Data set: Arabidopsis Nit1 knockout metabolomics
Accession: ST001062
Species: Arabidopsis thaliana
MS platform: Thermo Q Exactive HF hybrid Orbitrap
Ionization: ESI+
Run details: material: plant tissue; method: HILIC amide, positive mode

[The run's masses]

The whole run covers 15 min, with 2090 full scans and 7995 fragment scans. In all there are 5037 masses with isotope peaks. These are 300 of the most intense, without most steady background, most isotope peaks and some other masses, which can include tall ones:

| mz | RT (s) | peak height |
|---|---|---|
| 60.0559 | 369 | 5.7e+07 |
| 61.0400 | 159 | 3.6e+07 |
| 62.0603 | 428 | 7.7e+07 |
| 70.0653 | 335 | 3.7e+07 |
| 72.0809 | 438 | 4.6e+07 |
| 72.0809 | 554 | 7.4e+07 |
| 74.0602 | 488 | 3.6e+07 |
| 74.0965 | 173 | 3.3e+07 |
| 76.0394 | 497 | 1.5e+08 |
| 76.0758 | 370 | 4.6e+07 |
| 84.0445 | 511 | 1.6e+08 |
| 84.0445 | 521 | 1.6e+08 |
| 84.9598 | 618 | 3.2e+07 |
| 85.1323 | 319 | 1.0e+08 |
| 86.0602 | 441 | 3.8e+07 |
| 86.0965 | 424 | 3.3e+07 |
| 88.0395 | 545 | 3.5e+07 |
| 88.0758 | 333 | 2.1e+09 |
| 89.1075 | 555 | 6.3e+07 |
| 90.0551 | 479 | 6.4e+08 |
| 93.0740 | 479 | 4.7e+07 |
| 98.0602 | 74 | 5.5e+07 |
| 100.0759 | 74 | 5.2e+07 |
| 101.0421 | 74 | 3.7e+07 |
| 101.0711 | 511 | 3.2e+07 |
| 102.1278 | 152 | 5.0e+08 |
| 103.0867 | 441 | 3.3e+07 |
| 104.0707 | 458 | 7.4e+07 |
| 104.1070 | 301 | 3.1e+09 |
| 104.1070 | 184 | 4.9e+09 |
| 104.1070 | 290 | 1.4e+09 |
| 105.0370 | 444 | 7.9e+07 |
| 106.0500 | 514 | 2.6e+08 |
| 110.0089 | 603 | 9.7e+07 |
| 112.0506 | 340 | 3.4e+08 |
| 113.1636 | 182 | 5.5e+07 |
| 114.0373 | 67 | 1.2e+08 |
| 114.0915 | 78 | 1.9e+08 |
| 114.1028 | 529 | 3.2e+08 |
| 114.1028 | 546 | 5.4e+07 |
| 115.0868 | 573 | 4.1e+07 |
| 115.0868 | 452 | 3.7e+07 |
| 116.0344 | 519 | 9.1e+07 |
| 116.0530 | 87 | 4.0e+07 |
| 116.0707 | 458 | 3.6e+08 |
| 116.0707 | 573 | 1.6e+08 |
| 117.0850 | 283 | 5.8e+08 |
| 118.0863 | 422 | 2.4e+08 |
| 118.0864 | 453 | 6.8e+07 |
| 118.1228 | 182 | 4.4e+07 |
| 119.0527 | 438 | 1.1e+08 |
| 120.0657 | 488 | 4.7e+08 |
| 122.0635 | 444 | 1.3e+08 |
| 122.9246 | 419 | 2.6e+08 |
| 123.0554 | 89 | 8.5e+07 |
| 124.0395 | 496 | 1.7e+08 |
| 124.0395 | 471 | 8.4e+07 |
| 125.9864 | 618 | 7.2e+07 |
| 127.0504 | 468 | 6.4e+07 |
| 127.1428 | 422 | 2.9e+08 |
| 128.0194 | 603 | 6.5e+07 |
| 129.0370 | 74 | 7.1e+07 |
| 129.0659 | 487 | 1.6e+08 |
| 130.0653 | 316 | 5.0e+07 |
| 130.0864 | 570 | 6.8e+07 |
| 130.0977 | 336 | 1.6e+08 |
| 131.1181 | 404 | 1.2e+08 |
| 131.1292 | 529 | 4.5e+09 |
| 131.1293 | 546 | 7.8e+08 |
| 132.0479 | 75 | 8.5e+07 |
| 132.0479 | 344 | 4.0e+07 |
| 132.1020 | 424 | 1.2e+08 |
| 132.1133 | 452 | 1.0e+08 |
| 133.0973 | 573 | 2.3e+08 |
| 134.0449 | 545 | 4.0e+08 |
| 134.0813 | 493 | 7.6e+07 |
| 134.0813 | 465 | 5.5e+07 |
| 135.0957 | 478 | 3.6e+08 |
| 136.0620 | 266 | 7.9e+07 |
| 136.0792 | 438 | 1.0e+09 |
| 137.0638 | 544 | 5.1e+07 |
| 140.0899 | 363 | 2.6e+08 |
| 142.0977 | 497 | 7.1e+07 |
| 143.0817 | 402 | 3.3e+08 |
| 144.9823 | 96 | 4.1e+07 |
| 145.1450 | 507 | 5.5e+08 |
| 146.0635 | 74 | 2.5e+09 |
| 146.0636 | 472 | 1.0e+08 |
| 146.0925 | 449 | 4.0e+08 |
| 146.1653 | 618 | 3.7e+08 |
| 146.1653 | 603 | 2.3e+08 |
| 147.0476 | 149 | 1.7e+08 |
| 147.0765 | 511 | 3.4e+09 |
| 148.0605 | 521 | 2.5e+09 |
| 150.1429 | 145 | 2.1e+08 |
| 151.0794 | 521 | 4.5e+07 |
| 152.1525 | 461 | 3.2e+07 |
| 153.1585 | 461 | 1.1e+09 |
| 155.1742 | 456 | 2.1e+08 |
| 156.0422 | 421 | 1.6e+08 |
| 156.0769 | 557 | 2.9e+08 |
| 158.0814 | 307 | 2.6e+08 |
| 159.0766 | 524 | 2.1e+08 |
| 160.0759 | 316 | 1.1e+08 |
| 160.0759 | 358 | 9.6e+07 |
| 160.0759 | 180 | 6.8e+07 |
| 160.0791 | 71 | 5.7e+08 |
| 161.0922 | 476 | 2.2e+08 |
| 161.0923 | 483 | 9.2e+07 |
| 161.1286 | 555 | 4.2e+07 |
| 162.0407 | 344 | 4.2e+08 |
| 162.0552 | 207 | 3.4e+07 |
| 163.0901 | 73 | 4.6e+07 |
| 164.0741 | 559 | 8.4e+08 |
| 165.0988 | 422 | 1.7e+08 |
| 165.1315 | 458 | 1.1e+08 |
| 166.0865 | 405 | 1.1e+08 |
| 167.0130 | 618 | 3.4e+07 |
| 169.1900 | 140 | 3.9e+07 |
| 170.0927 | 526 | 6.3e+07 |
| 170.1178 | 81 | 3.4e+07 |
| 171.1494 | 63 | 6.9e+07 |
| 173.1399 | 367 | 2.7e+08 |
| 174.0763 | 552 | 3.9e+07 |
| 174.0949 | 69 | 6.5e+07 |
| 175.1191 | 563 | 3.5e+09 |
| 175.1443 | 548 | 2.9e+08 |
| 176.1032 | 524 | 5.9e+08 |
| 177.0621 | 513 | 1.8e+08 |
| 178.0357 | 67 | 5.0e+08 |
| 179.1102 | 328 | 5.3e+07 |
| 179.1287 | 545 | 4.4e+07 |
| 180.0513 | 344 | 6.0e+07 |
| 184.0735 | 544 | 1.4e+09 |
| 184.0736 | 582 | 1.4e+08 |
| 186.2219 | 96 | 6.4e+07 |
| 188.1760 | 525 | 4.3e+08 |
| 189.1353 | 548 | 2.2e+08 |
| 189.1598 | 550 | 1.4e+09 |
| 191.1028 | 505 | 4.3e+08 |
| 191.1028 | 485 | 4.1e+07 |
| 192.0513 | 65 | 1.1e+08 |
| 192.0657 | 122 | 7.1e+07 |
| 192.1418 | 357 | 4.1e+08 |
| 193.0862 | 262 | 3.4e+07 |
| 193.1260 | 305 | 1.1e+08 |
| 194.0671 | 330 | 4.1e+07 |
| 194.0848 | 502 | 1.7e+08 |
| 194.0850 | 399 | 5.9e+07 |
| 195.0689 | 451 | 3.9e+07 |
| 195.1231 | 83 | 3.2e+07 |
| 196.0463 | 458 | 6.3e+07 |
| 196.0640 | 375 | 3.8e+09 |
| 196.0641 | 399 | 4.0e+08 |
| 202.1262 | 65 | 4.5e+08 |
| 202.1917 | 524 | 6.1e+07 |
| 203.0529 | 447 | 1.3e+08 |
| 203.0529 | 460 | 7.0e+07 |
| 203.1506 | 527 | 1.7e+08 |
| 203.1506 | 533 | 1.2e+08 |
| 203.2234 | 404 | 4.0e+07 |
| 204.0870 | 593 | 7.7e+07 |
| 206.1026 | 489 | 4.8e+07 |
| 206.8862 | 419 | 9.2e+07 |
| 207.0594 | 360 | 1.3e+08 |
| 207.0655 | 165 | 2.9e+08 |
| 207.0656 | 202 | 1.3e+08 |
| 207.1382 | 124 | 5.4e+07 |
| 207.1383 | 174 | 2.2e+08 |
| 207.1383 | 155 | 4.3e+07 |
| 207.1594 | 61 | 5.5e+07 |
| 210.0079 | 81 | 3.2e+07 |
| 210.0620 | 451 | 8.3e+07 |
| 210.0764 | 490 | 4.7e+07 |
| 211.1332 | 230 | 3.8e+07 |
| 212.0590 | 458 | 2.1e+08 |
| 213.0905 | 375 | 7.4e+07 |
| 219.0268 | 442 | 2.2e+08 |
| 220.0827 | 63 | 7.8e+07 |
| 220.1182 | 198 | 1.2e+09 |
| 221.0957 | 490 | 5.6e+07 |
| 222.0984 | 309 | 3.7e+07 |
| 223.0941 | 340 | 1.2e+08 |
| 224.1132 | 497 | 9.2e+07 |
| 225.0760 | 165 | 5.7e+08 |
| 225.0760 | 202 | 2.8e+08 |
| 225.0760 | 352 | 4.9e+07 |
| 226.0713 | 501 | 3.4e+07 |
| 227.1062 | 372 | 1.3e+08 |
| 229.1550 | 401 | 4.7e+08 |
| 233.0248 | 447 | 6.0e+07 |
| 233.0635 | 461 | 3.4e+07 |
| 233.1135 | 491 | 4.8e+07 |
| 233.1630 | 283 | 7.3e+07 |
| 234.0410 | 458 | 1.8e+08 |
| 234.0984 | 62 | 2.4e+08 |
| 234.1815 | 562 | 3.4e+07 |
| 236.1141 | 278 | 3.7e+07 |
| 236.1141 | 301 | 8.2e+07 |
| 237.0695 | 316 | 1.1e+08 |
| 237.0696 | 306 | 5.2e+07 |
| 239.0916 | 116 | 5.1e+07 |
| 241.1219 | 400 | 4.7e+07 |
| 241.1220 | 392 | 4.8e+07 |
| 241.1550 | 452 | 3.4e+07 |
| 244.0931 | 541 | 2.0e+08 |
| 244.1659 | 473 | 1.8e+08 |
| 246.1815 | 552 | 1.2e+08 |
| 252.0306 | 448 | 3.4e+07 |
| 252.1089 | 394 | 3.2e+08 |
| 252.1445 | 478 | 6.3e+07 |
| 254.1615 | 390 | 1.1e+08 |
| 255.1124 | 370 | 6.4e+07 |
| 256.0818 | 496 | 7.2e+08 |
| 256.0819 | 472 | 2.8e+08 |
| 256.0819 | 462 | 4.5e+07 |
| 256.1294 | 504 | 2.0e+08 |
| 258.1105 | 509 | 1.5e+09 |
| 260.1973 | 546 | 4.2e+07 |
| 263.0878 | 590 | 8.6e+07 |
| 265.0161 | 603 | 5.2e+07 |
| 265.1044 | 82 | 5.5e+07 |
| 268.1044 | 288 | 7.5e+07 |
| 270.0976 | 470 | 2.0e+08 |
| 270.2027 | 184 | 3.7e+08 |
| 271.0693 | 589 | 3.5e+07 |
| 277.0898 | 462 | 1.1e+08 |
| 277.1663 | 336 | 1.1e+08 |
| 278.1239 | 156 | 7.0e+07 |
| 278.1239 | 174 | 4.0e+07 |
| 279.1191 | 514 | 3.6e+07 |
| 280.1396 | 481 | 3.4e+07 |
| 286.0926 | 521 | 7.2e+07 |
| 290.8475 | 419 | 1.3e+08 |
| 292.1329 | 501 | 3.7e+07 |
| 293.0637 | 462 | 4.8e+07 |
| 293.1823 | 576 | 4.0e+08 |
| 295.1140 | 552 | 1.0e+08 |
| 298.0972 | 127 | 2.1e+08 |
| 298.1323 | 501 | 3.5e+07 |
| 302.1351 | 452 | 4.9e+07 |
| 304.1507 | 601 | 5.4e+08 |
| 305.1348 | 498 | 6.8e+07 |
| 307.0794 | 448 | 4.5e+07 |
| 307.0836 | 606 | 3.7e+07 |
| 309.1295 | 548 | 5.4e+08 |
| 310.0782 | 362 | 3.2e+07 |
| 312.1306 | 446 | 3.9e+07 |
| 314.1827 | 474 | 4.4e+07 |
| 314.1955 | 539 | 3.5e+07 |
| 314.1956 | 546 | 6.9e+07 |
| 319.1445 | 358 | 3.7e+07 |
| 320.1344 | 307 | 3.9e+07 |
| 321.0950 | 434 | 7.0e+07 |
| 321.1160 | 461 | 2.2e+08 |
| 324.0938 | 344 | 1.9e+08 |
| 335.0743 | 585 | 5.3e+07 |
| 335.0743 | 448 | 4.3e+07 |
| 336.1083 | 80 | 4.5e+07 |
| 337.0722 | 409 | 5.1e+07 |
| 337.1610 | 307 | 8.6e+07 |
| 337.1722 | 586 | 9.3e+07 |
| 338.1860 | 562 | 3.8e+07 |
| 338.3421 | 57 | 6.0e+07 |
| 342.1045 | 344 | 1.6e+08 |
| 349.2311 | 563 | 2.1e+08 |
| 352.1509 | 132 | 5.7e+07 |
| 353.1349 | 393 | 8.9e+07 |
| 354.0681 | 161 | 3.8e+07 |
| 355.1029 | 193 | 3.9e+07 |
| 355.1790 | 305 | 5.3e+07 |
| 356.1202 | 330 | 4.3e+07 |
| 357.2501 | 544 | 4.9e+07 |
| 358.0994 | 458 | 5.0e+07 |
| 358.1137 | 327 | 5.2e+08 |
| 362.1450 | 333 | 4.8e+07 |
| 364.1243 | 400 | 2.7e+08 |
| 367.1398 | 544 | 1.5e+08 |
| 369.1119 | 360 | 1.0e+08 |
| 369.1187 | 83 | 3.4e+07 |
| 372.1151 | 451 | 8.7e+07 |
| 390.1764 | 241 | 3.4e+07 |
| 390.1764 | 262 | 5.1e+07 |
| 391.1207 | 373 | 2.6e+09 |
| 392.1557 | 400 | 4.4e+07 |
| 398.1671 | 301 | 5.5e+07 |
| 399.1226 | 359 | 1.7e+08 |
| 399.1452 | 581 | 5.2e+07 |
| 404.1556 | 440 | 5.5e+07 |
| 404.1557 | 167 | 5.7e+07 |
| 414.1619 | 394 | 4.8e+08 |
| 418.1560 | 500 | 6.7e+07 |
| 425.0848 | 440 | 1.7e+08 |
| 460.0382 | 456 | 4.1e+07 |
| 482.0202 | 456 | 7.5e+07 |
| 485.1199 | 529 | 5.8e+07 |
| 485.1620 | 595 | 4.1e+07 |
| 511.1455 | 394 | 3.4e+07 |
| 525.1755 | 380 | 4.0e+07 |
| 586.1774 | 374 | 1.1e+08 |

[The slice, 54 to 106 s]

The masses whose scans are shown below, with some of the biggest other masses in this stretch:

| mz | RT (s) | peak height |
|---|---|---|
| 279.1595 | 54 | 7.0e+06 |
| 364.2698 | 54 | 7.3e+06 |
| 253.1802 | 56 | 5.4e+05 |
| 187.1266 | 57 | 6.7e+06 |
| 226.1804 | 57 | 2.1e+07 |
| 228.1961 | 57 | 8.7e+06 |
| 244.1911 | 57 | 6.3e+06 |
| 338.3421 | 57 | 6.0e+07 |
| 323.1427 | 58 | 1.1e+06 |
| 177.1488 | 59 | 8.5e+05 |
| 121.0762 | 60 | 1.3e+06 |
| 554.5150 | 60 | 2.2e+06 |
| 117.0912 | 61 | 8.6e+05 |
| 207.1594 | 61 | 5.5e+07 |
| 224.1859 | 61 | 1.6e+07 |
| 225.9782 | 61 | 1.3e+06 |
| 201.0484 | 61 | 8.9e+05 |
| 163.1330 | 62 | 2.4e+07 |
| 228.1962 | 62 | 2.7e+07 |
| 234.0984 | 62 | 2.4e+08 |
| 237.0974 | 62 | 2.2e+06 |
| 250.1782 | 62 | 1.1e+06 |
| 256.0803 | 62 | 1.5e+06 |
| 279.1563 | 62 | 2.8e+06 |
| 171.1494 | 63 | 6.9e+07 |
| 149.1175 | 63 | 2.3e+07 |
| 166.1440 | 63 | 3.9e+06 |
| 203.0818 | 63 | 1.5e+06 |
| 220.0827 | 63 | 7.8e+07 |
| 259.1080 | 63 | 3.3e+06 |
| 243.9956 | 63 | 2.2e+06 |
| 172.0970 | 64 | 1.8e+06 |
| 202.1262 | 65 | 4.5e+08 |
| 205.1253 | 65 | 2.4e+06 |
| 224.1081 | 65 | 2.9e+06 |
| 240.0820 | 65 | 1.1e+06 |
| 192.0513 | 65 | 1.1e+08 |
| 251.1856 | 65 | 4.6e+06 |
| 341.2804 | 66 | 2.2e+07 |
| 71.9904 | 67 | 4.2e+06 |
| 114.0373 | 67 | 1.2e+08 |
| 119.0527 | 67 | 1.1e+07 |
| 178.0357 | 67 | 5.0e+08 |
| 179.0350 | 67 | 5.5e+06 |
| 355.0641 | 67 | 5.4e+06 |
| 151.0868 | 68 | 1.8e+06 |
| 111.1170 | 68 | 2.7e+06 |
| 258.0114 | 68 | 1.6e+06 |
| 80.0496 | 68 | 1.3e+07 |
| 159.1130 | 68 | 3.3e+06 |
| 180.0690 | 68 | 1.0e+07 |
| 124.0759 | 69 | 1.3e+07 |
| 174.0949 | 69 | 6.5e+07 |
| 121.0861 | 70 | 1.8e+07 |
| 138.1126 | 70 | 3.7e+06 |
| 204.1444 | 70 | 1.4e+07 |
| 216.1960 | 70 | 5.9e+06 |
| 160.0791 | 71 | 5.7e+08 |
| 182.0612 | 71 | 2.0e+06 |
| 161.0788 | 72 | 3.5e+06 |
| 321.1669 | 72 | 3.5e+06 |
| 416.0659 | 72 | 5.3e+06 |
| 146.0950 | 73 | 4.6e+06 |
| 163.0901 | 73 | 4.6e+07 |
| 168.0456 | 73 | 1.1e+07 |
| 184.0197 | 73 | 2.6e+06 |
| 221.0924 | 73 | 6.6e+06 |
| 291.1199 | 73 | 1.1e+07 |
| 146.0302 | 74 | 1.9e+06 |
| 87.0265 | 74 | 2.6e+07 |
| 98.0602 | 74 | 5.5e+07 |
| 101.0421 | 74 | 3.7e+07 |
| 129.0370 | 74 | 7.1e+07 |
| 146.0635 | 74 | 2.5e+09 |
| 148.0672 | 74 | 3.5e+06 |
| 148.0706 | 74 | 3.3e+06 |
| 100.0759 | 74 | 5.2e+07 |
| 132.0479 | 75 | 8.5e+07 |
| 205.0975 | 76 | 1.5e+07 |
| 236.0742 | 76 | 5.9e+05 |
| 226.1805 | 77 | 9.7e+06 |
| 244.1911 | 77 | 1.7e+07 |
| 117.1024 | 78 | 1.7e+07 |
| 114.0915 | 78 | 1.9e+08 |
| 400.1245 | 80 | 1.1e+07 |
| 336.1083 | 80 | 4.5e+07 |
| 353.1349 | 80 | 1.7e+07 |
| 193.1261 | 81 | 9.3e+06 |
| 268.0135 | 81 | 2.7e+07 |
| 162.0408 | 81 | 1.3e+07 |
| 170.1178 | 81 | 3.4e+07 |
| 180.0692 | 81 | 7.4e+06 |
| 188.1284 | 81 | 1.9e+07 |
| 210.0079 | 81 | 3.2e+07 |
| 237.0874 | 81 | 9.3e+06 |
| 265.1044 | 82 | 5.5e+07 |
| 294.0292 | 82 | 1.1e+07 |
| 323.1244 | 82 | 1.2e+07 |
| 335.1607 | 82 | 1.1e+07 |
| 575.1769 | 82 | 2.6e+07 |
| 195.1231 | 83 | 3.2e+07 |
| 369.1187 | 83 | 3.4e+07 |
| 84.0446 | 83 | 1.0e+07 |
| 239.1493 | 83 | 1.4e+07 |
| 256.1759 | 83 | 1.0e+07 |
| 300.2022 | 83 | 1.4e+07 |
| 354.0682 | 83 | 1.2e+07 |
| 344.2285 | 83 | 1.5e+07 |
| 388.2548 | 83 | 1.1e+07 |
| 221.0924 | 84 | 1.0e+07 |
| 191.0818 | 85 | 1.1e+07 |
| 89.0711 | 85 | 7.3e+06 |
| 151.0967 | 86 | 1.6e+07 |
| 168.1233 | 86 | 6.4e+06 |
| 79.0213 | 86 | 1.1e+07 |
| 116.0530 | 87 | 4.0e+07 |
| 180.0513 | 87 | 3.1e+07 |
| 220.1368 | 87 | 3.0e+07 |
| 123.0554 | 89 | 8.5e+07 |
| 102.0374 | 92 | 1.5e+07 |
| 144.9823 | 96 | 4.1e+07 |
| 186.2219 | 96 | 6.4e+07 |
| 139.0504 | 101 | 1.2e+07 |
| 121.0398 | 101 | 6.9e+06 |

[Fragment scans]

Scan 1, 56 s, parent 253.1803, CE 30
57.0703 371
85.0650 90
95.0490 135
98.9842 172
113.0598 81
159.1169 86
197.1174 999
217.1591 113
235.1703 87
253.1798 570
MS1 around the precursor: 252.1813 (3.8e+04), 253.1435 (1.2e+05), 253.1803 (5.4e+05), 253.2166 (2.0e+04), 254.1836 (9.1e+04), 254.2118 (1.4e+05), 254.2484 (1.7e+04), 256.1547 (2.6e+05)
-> Composition C15H25O3+; not identified further. Estimated probability 0.99.
Annotated peaks:
- 253.1798 C15H25O3+ precursor
- 235.1703 C15H23O2+ (loss of H2O)
- 217.1591 C15H21O+ (loss of 2 H2O)
- 197.1174 C11H17O3+ (loss of C4H8)
- 159.1169 C12H15+
- 113.0598 C6H9O2+
- 95.0490 C6H7O+
- 85.0650 C5H9O+
- 57.0703 C4H9+

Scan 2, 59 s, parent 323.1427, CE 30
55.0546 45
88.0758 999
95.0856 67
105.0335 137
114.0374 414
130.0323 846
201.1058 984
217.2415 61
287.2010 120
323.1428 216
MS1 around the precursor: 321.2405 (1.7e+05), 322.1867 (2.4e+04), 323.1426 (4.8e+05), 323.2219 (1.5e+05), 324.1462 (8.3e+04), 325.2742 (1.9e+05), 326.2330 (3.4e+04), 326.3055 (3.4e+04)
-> Candidate ion formulas, none certain: C16H23N2O3S+, score 0.89. Top candidate: [M+H]+ of C16H22N2O3S. Under C16H23N2O3S+: peaks explained: 201.1058 C9H17N2OS+, 130.0323 C5H8NOS+, 114.0374 C5H8NS+, 105.0335 C7H5O+, 95.0856 C7H11+, 88.0758 C4H10NO+, 55.0546 C4H7+.

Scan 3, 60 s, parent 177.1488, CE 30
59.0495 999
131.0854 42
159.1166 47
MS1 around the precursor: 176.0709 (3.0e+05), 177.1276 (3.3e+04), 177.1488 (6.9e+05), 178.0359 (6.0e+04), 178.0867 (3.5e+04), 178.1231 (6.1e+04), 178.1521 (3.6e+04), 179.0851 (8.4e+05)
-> Ion C9H21O3+, likely [M+H]+ of C9H20O3; structure open. Estimated probability 0.98.
Annotated peaks:
- 59.0495 C3H7O+

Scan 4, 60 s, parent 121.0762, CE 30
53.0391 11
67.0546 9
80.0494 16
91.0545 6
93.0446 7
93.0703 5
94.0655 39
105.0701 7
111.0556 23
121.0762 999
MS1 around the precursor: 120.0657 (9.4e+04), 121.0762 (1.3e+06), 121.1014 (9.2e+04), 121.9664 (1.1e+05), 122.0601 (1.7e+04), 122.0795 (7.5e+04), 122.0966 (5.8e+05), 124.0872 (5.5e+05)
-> Composition C7H9N2+; not identified further. Estimated probability 1.00.
Annotated peaks:
- 121.0762 C7H9N2+ precursor
- 94.0655 C6H8N+ (loss of HCN)
- 93.0446 C5H5N2+ (loss of C2H4)
- 80.0494 C5H6N+ (loss of C2H3N)
- 67.0546 C5H7+ (loss of C2H2N2)
- 53.0391 C4H5+ (loss of C3H4N2)

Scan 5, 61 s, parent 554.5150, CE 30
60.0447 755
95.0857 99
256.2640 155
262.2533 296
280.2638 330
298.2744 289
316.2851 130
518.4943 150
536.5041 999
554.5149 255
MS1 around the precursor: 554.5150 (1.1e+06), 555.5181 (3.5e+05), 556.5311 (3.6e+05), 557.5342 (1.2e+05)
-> A weak lead: Cer 34:1;O3, C34H67NO4, [M+H]+. Estimated probability 0.65.
Annotated peaks:
- 554.5149 C34H68NO4+ precursor
- 536.5041 C34H66NO3+ (loss of H2O)
- 518.4943 C34H64NO2+ (loss of 2 H2O)
- 316.2851 C18H38NO3+
- 298.2744 C18H36NO2+
- 280.2638 C18H34NO+
- 262.2533 C18H32N+
- 256.2640 C16H34NO+
- 95.0857 C7H11+
- 60.0447 C2H6NO+

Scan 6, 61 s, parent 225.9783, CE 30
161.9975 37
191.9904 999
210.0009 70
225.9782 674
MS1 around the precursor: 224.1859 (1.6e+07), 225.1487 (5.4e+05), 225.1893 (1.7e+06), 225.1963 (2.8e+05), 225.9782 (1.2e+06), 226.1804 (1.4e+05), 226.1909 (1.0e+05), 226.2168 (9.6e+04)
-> Candidate ion formulas, none certain: C6H5NNaO5S+, score 0.20. Precursor loses H2S to 191.9904.

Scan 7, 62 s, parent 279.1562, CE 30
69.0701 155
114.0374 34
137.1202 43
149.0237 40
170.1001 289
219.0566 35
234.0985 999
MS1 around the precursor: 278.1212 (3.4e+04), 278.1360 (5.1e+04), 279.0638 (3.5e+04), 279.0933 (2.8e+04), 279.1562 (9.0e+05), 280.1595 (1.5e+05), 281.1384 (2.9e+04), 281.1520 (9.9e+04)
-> Formula only (level 4): C12H26N2OS2, [M+H]+.
Annotated peaks:
- 234.0985 C10H20NOS2+ (loss of C2H7N)
- 170.1001 C9H16NS+
- 69.0701 C5H9+

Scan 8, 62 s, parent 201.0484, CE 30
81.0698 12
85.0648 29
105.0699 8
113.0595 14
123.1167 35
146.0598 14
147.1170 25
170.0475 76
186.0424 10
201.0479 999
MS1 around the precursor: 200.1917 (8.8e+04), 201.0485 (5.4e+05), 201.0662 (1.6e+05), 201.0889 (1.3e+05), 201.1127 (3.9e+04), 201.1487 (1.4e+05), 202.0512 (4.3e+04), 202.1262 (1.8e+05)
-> No confident match or formula.

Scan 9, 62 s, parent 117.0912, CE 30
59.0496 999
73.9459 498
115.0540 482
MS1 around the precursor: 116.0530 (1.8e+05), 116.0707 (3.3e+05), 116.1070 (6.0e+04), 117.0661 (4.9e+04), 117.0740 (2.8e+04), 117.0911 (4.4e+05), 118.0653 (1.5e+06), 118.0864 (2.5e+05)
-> Composition C6H13O2+; not identified further. Estimated probability 1.00.
Annotated peaks:
- 59.0496 C3H7O+ (loss of C3H6O)

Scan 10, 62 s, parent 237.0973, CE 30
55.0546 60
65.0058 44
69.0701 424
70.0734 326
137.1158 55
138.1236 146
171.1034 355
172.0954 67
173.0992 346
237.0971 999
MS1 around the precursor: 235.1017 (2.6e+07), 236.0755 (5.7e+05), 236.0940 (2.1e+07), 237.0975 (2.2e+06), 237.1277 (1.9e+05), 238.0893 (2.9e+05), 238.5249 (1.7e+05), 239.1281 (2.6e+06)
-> By mass alone: 69.0701 C5H9+, 55.0546 C4H7+.

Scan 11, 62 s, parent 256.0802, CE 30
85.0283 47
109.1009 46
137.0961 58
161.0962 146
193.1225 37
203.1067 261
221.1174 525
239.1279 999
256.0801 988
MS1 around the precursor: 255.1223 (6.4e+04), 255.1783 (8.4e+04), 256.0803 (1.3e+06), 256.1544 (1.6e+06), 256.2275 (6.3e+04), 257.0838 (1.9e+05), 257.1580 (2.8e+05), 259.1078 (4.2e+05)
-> Composition C10H19NNaOS2+; not identified further. This ion alone may not settle the call. Some main peaks are unassigned, so the spectrum may be mixed. The spectrum may be mixed.

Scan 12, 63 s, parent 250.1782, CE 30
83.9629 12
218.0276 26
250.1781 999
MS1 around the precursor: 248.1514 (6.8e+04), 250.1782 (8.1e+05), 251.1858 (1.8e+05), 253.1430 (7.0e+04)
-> Composition C13H25NNaO2+; not identified further. This ion alone may not settle the call.

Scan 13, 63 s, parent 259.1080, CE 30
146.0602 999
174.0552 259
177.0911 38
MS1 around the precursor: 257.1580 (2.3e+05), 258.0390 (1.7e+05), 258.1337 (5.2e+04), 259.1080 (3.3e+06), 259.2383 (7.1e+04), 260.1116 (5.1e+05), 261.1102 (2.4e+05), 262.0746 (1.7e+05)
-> [M+H]+ of C14H14N2O3; best candidate, uncertain: 4-(quinoline-2-carbonylamino)butanoic acid, O=C(O)CCCNC(=O)c1ccc2ccccc2n1. Estimated probability 0.51.
Annotated peaks:
- 174.0552 C10H8NO2+ (loss of C4H7NO)
- 146.0602 C9H8NO+
Structure candidates for C14H14N2O3 [M+H]+, most likely first:
- 4-(quinoline-2-carbonylamino)butanoic acid, O=C(O)CCCNC(=O)c1ccc2ccccc2n1: 51%
- something else: 49%

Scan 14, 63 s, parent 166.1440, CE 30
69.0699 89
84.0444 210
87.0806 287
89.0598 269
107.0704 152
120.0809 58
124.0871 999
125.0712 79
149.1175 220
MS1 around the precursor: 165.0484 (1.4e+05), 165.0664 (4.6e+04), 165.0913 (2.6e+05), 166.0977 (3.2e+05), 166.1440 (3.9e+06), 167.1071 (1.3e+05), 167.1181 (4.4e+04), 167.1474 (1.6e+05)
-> Composition C7H20NO3+; not identified further.

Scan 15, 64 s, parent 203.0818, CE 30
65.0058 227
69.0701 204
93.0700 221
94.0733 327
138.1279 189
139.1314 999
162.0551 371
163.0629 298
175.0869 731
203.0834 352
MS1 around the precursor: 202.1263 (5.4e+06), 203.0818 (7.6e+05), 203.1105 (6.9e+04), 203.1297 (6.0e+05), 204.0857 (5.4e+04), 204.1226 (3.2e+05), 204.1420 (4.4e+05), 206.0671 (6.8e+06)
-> Best ion formula, uncertain: C11H11N2O2+.

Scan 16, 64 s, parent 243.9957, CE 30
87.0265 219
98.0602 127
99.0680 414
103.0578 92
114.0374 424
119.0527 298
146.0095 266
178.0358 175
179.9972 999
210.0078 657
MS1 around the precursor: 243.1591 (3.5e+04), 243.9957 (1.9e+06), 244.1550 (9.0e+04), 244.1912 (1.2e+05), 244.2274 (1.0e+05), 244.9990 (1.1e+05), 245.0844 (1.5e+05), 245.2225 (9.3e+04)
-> Precursor loses H2S to 210.0078.

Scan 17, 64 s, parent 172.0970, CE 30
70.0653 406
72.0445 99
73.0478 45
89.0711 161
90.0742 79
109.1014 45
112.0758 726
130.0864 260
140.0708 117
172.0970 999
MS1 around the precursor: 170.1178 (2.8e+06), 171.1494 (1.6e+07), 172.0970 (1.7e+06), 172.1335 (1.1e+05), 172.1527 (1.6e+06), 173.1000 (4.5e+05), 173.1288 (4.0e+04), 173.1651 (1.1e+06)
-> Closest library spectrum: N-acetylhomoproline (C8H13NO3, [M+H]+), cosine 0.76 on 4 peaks; too weak to name it. Precursor loses C2H2O to 130.0864, C2H4O2 to 112.0758. By mass alone: 140.0708 C7H10NO2+, 130.0864 C6H12NO2+, 112.0758 C6H10NO+, 109.1014 C8H13+, 72.0445 C3H6NO+, 70.0653 C4H8N+. Commonly read as 70.0653 (proline immonium), though other structures fit. The spectrum may be mixed.

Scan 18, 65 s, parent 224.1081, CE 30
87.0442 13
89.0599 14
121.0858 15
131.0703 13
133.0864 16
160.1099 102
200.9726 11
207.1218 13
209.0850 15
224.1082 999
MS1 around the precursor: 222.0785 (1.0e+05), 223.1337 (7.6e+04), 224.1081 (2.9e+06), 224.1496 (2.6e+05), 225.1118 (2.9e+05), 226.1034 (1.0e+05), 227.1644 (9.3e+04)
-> [M+Na]+ of C10H19NOS; best candidate, uncertain: 9-methanesulfinylnonanenitrile, C[S+]([O-])CCCCCCCCC#N. Estimated probability 0.66.
Annotated peaks:
- 224.1082 C10H19NNaOS+ precursor
- 160.1099 C9H15NNa+ (loss of CH4OS)
Structure candidates for C10H19NOS [M+Na]+, most likely first:
- 9-methanesulfinylnonanenitrile, C[S+]([O-])CCCCCCCCC#N: 66%
- something else: 34%

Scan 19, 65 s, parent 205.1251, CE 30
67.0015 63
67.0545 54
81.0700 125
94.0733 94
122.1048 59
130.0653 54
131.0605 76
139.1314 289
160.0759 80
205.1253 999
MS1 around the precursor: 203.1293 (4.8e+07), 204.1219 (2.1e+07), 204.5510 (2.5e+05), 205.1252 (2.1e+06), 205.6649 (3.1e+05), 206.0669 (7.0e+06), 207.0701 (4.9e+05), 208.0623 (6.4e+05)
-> No annotation.

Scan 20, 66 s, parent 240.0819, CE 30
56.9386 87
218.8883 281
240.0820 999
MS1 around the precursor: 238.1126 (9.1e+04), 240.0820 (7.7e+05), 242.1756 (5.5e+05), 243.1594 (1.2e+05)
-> Appears at about the same time as scan 18, and together they fit one molecule, C10H19NOS, as [M+Na]+ there and [M+K]+ here. That would make the ion C10H19KNOS+.

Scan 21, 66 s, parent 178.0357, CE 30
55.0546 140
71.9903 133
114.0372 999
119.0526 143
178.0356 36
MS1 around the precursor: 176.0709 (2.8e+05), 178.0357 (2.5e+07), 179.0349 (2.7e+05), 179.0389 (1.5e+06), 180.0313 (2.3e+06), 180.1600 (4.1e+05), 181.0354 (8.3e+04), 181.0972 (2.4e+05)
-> C6H11NOS2, seen as [M+H]+. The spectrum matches sulforaphane, CS(=O)CCCCN=C=S (MSI level 2).
Annotated peaks:
- 178.0356 C6H12NOS2+ precursor
- 119.0526 C5H11OS+ (piece *CCCCS(C)=O)
- 114.0372 C5H8NS+ (piece *CCCCN=C=S)
- 71.9903 C2H2NS+
- 55.0546 C4H7+

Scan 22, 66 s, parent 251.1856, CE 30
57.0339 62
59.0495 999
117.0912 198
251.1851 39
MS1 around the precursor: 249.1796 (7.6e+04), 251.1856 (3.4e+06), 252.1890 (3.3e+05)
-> [M+H]+ of C12H26O5; best candidate, uncertain: Tetrapropylene glycol, CC(O)COC(C)COC(C)COC(C)CO. Estimated probability 0.54.
Annotated peaks:
- 251.1851 C12H27O5+ precursor
- 117.0912 C6H13O2+
- 59.0495 C3H7O+
- 57.0339 C3H5O+
Structure candidates for C12H26O5 [M+H]+, most likely first:
- Tetrapropylene glycol, CC(O)COC(C)COC(C)COC(C)CO: 54%
- CC(O)COCC(C)OC(C)COCC(C)O: 7%
- 1-[2-[2-(2-hydroxypropoxy)propoxy]propoxy]propan-2-ol, CC(O)COCC(C)OCC(C)OCC(C)O: 6%
- 3-[3-[3-(3-hydroxypropoxy)propoxy]propoxy]propan-1-ol, OCCCOCCCOCCCOCCCO: 4%
- something else: 29%

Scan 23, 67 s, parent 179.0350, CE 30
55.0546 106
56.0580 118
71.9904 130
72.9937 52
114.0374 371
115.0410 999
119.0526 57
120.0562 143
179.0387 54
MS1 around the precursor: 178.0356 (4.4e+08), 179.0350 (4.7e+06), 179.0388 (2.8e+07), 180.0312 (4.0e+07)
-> No confident match or formula. The spectrum may be mixed.

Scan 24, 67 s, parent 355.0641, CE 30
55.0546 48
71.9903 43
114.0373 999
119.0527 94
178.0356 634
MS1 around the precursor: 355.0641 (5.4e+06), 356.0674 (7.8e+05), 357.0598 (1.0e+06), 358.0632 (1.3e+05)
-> Appears at about the same time as scan 21, and together they fit one molecule, C6H11NOS2, as [M+H]+ there and [2M+H]+ here. From this scan alone: The ion at 178.0356 would be the monomer if this is a proton-bound dimer. Candidate ion formulas, none certain: C11H19N2O7S2+, score 0.20.

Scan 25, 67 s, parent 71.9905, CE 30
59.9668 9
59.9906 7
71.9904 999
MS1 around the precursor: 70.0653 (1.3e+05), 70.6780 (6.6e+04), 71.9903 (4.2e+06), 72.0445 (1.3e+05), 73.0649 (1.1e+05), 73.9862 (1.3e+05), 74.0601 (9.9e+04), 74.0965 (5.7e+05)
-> Comes out with scan 21, which has this ion among its fragments, so it may be a piece formed before the scan. Without that clue: Composition C2H2NS+; not identified further. May be an in-source fragment.

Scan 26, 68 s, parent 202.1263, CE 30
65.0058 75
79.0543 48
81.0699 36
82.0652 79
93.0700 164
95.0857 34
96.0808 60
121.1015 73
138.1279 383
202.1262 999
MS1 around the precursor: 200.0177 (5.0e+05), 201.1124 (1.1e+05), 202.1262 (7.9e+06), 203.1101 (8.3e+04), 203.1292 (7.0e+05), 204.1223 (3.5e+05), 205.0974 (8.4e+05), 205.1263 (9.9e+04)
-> Comes out with scan 18, and together they fit one molecule, C10H19NOS, as [M+Na]+ there and [M+H]+ here. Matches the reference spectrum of 9-methanesulfinylnonanenitrile. Formula C10H19NOS, ion [M+H]+, structure CS(=O)CCCCCCCCC#N.
Annotated peaks:
- 202.1262 C10H20NOS+ precursor
- 138.1279 C9H16N+ (piece *CCCCCCCCC#N)
- 121.1015 C9H13+
- 96.0808 C6H10N+ (piece *CCCCCC#N)
- 95.0857 C7H11+
- 93.0700 C7H9+
- 82.0652 C5H8N+ (piece *CCCCC#N)
- 81.0699 C6H9+
- 79.0543 C6H7+

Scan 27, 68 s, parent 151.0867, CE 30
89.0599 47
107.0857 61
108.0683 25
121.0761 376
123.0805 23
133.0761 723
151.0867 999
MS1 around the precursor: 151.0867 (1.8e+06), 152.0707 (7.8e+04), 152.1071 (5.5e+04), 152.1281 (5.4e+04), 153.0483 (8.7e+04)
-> Composition C8H11N2O+; not identified further. Estimated probability 1.00.
Annotated peaks:
- 151.0867 C8H11N2O+ precursor
- 133.0761 C8H9N2+ (loss of H2O)
- 121.0761 C7H9N2+ (loss of CH2O)

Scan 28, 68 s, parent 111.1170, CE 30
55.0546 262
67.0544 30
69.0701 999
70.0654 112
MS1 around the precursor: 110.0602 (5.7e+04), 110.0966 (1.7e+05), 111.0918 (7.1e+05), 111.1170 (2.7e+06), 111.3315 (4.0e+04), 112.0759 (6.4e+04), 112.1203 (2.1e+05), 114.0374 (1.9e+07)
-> Level 4: C8H15+.
Annotated peaks:
- 69.0701 C5H9+ (loss of C3H6)
- 55.0546 C4H7+ (loss of C4H8)

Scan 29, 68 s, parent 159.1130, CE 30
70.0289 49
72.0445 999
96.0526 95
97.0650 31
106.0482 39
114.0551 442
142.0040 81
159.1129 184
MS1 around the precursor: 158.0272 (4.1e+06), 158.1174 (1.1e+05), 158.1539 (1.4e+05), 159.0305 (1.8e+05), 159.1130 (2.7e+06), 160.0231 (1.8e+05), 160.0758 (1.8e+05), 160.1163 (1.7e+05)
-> [M+H]+ of C7H14N2O2; best candidate, uncertain: N,N-dimethylmorpholine-4-carboxamide, CN(C)C(=O)N1CCOCC1. Estimated probability 0.62.
Annotated peaks:
- 159.1129 C7H15N2O2+ precursor
- 114.0551 C5H8NO2+ (loss of C2H7N)
- 72.0445 C3H6NO+ (loss of C4H9NO)
- 70.0289 C3H4NO+ (loss of C4H11NO)
Structure candidates for C7H14N2O2 [M+H]+, most likely first:
- N,N-dimethylmorpholine-4-carboxamide, CN(C)C(=O)N1CCOCC1: 62%
- something else: 38%

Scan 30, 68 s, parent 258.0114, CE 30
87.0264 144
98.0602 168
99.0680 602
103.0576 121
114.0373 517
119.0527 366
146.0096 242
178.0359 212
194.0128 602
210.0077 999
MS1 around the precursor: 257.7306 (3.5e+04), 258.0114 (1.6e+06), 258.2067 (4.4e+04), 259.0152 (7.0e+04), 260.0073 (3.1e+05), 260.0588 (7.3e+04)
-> Precursor loses CH4S to 210.0077.

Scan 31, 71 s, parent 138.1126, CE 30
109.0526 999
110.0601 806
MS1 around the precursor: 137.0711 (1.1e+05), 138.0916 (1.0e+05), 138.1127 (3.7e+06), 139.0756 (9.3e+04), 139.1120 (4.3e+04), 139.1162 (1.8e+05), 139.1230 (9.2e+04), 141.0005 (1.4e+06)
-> Composition C5H16NO3+; not identified further. This ion alone may not settle the call.

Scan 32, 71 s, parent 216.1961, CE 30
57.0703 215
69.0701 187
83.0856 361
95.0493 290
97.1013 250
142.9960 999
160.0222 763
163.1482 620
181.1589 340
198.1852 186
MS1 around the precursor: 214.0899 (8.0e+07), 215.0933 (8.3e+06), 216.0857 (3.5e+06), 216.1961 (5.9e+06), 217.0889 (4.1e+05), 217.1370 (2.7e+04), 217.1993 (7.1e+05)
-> Best ion formula, uncertain: C12H26NO2+. Estimated probability 0.52.
Annotated peaks:
- 198.1852 C12H24NO+ (loss of H2O)
- 181.1589 C12H21O+ (loss of H2O + NH3)
- 163.1482 C12H19+ (loss of 2 H2O + NH3)
- 97.1013 C7H13+
- 95.0493 C6H7O+
- 83.0856 C6H11+
- 69.0701 C5H9+
- 57.0703 C4H9+

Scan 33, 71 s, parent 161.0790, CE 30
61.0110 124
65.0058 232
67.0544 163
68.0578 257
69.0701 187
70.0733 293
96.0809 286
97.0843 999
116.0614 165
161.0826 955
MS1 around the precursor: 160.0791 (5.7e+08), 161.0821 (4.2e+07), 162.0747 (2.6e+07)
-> By mass alone: 96.0809 C6H10N+. The spectrum may be mixed.

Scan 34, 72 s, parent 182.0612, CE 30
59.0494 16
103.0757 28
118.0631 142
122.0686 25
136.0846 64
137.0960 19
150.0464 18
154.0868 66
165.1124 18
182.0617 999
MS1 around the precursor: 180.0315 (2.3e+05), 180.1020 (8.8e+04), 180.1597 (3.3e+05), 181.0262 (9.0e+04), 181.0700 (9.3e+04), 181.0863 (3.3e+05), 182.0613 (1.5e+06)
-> [M+Na]+ of C7H13NOS; best candidate, uncertain: 6-methylsulfinylhexanenitrile, C[S+]([O-])CCCCCC#N.

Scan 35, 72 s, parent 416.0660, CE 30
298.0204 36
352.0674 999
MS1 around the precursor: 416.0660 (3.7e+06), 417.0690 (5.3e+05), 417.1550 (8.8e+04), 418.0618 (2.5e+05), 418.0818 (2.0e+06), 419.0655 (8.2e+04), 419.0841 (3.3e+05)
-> Ion C17H22NO5S3+, likely [M+H]+ of C17H21NO5S3; structure open. Estimated probability 0.84.
Annotated peaks:
- 352.0674 C16H18NO4S2+ (loss of CH4OS)

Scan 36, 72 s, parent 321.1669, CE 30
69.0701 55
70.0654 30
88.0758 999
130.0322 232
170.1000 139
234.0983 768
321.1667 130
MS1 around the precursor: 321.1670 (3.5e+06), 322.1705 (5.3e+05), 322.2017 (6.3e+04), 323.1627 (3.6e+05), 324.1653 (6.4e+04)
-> Ion C14H29N2O2S2+, likely [M+H]+ of C14H28N2O2S2; structure open. Estimated probability 0.96.
Annotated peaks:
- 321.1667 C14H29N2O2S2+ precursor
- 234.0983 C10H20NOS2+ (loss of C4H9NO)
- 170.1000 C9H16NS+
- 130.0322 C5H8NOS+
- 88.0758 C4H10NO+
- 69.0701 C5H9+

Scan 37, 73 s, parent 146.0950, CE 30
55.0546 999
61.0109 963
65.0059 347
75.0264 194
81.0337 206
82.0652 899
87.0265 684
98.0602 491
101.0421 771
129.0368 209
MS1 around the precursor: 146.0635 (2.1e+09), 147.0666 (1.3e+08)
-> By mass alone: 82.0652 C5H8N+, 55.0546 C4H7+. The spectrum may be mixed.

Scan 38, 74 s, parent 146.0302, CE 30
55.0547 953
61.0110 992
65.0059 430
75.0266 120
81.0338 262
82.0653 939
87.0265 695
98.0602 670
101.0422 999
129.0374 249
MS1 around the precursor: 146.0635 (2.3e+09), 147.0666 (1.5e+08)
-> Unassigned. The spectrum may be mixed.

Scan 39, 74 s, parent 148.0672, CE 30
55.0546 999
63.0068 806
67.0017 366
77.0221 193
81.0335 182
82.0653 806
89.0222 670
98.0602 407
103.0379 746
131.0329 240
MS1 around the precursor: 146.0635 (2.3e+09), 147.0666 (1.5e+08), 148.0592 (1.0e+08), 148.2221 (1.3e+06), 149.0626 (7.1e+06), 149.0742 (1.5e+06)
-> No confident match or formula. The spectrum may be mixed.

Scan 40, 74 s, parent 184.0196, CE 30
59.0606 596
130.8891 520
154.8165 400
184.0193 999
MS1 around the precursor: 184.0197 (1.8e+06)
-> Best ion formula, uncertain: C4H11NO3PS+. A better scan would help confirm this.

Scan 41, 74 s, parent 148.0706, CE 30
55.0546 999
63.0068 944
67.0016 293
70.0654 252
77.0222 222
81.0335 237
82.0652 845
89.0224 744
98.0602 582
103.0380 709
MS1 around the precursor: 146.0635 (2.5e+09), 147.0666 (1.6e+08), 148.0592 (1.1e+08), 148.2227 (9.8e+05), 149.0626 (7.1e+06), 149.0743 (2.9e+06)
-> By mass alone: 82.0652 C5H8N+, 70.0654 C4H8N+. Commonly read as 70.0654 (proline immonium), though other structures fit. The spectrum may be mixed.

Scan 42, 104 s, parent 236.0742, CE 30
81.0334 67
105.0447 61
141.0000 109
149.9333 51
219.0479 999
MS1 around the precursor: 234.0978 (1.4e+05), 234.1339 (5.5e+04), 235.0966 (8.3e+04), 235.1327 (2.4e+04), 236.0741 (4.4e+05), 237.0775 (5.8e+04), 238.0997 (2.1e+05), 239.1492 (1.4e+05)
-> [M+NH4]+ of C12H10O2S: Diphenylsulfone, O=S(=O)(c1ccccc1)c1ccccc1, or an isomer much like it. Estimated probability 0.94.
Annotated peaks:
- 219.0479 C12H11O2S+ (loss of NH3)
- 141.0000 C6H5O2S+ (loss of C6H9N)
- 81.0334 C5H5O+
Structure candidates for C12H10O2S [M+NH4]+, most likely first:
- Diphenylsulfone, O=S(=O)(c1ccccc1)c1ccccc1: 48%
- something else: 52%

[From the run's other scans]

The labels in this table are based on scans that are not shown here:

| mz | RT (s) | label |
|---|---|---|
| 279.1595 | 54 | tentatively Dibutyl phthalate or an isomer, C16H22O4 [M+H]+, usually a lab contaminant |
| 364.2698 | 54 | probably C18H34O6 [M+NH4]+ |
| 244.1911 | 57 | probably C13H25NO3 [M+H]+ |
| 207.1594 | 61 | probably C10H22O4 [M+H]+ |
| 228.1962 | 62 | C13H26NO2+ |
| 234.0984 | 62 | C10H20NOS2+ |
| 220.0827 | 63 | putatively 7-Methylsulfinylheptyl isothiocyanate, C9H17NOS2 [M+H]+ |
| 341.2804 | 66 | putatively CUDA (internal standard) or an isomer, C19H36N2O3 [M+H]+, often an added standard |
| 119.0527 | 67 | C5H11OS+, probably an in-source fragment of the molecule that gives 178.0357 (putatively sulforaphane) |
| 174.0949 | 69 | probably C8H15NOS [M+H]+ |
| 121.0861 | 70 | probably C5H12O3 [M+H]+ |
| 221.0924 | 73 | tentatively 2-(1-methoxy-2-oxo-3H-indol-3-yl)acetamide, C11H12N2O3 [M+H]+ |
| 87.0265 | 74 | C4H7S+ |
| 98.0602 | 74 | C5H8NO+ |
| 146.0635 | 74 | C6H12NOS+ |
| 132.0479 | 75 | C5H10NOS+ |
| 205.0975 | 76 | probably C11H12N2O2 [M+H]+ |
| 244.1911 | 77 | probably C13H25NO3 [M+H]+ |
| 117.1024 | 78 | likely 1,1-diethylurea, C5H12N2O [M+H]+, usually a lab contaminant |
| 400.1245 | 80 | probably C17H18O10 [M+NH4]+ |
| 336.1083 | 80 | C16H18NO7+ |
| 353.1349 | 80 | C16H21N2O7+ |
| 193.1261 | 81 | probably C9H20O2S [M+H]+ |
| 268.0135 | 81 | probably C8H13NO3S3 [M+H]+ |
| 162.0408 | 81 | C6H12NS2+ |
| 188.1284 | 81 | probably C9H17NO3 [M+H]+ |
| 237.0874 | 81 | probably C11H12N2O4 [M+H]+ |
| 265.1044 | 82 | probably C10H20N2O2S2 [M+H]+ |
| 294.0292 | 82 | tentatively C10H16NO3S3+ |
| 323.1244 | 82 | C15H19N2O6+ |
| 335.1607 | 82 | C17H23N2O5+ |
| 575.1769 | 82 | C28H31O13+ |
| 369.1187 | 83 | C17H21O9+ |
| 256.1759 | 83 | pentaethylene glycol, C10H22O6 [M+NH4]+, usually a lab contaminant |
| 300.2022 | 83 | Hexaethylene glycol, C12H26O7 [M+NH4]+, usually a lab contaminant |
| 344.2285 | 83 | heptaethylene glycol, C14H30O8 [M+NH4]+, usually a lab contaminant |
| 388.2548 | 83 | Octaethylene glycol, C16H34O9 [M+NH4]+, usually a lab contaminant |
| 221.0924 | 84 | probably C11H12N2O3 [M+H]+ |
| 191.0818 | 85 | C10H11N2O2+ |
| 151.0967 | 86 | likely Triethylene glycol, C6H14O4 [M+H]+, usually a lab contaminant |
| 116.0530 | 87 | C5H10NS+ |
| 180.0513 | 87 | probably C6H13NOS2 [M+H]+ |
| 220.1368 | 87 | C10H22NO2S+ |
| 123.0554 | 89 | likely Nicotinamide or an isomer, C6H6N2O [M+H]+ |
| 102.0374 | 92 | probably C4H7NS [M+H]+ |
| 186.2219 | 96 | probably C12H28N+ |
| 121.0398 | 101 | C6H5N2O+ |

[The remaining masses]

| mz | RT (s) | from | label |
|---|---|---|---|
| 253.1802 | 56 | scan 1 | C15H25O3+ |
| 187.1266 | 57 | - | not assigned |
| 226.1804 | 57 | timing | probably [M+H-H2O]+ of the molecule that gives 244.1911 (C13H25NO3) |
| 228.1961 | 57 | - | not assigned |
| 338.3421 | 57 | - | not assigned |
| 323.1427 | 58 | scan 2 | not assigned |
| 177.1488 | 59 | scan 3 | probably C9H20O3 [M+H]+ |
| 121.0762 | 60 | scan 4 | C7H9N2+ |
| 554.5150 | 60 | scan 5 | tentatively Cer 34:1;O3, C34H67NO4 [M+H]+ |
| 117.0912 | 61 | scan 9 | C6H13O2+ |
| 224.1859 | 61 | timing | probably [M+NH4]+ of the molecule that gives 207.1594 (C10H22O4) |
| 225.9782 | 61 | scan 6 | not assigned |
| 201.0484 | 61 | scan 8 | not assigned |
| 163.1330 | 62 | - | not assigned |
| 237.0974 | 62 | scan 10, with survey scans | probably an isotope peak of 234.0984 |
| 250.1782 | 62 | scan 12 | probably C13H25NNaO2+ |
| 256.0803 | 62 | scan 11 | probably C10H19NNaOS2+ (the spectrum may be mixed) |
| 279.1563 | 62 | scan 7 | probably C12H26N2OS2 [M+H]+ |
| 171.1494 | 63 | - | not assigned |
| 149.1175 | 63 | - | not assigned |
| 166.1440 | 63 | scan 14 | probably C7H20NO3+ |
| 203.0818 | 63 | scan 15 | tentatively C11H11N2O2+ |
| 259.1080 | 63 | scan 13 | tentatively 4-(quinoline-2-carbonylamino)butanoic acid, C14H14N2O3 [M+H]+ |
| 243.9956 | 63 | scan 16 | not assigned |
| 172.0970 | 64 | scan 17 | not assigned |
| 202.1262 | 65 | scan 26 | putatively 9-methanesulfinylnonanenitrile, C10H19NOS [M+H]+ |
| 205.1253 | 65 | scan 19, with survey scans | probably an isotope peak of 202.1262 |
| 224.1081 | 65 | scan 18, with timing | probably [M+Na]+ of the molecule that gives 202.1262 (putatively 9-methanesulfinylnonanenitrile) |
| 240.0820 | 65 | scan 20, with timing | probably [M+K]+ of the molecule that gives 202.1262 (putatively 9-methanesulfinylnonanenitrile) |
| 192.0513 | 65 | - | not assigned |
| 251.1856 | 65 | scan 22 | tentatively Tetrapropylene glycol, C12H26O5 [M+H]+, usually a lab contaminant |
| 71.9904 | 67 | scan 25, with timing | C2H2NS+, probably an in-source fragment of the molecule that gives 178.0357 (putatively sulforaphane) |
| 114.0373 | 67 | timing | probably an in-source fragment of the molecule that gives 178.0357 (putatively sulforaphane) |
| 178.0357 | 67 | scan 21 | putatively sulforaphane, C6H11NOS2 [M+H]+ |
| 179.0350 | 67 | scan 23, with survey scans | probably an isotope peak of 178.0357 |
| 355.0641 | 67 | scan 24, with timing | probably [2M+H]+ of the molecule that gives 178.0357 (putatively sulforaphane) |
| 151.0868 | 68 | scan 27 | C8H11N2O+ |
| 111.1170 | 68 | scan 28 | C8H15+ |
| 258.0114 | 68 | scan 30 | not assigned |
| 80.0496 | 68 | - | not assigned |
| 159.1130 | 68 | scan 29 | tentatively N,N-dimethylmorpholine-4-carboxamide, C7H14N2O2 [M+H]+ |
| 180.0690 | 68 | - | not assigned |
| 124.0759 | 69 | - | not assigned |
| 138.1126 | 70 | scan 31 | probably C5H16NO3+ |
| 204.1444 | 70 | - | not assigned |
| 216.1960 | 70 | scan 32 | tentatively C12H26NO2+ |
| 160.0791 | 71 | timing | probably [M+H]+ of the molecule that gives 182.0612 (tentatively 6-methylsulfinylhexanenitrile) |
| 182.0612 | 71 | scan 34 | tentatively 6-methylsulfinylhexanenitrile, C7H13NOS [M+Na]+ |
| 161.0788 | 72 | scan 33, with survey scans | probably an isotope peak of 160.0791 |
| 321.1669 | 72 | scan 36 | probably C14H28N2O2S2 [M+H]+ |
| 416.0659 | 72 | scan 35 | probably C17H21NO5S3 [M+H]+ |
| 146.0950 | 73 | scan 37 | not assigned |
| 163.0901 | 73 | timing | probably [M+NH4]+ of the molecule that gives 146.0635 (C6H11NOS) |
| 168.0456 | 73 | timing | probably [M+Na]+ of the molecule that gives 146.0635 (C6H11NOS) |
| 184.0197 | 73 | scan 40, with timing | tentatively C4H11NO3PS+, though it may just be [M+K]+ of the molecule that gives 146.0635 (C6H11NOS) |
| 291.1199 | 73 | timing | probably [2M+H]+ of the molecule that gives 146.0635 (C6H11NOS) |
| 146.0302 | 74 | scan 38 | not assigned |
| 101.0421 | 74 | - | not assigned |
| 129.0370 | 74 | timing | probably [M+H-NH3]+ of the molecule that gives 146.0635 (C6H11NOS) |
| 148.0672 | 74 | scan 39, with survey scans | probably an isotope peak of 146.0635 |
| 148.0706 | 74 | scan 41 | not assigned |
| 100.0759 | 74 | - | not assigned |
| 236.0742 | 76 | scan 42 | Diphenylsulfone or an isomer, C12H10O2S [M+NH4]+, usually a lab contaminant |
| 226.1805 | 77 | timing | probably [M+H-H2O]+ of the molecule that gives 244.1911 (C13H25NO3) |
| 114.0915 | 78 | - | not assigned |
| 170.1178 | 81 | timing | probably [M+H-H2O]+ of the molecule that gives 188.1284 (C9H17NO3) |
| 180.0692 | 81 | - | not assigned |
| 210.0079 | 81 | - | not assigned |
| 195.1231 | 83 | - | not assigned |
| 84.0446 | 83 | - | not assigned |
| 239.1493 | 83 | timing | probably [M+H]+ of the molecule that gives 256.1759 (pentaethylene glycol), usually a lab contaminant |
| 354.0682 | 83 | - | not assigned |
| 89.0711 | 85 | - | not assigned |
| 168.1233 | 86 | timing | probably [M+NH4]+ of the molecule that gives 151.0967 (likely Triethylene glycol), usually a lab contaminant |
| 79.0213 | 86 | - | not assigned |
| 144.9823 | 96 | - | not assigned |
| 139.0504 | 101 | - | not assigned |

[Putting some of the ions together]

- At 57 s, 2 masses probably come from one molecule, C13H25NO3: 244.1911 [M+H]+ and 226.1804 [M+H-H2O]+.
- At 61 s, 2 masses probably come from one molecule, C10H22O4: 207.1594 [M+H]+ and 224.1859 [M+NH4]+.
- At 65 s, 3 masses probably come from one molecule, putatively 9-methanesulfinylnonanenitrile (C10H19NOS): 202.1262 [M+H]+, 224.1081 [M+Na]+ and 240.0820 [M+K]+.
- At 67 s, 5 masses probably come from one molecule, putatively sulforaphane (C6H11NOS2): 178.0357 [M+H]+, 355.0641 [2M+H]+, 71.9904 fragment, 114.0373 fragment and 119.0527 fragment.
- At 71 s, 2 masses probably come from one molecule, tentatively 6-methylsulfinylhexanenitrile (C7H13NOS): 182.0612 [M+Na]+ and 160.0791 [M+H]+.
- At 74 s, 5 masses probably come from one molecule, C6H11NOS: 146.0635 [M+H]+, 168.0456 [M+Na]+, 163.0901 [M+NH4]+, 291.1199 [2M+H]+ and 129.0370 [M+H-NH3]+.
- At 77 s, 2 masses probably come from one molecule, C13H25NO3: 244.1911 [M+H]+ and 226.1805 [M+H-H2O]+.
- At 81 s, 2 masses probably come from one molecule, C9H17NO3: 188.1284 [M+H]+ and 170.1178 [M+H-H2O]+.
- At 83 s, 2 masses probably come from one molecule, pentaethylene glycol (C10H22O6), usually a lab contaminant: 256.1759 [M+NH4]+ and 239.1493 [M+H]+.
- At 86 s, 2 masses probably come from one molecule, likely Triethylene glycol (C6H14O4), usually a lab contaminant: 151.0967 [M+H]+ and 168.1233 [M+NH4]+.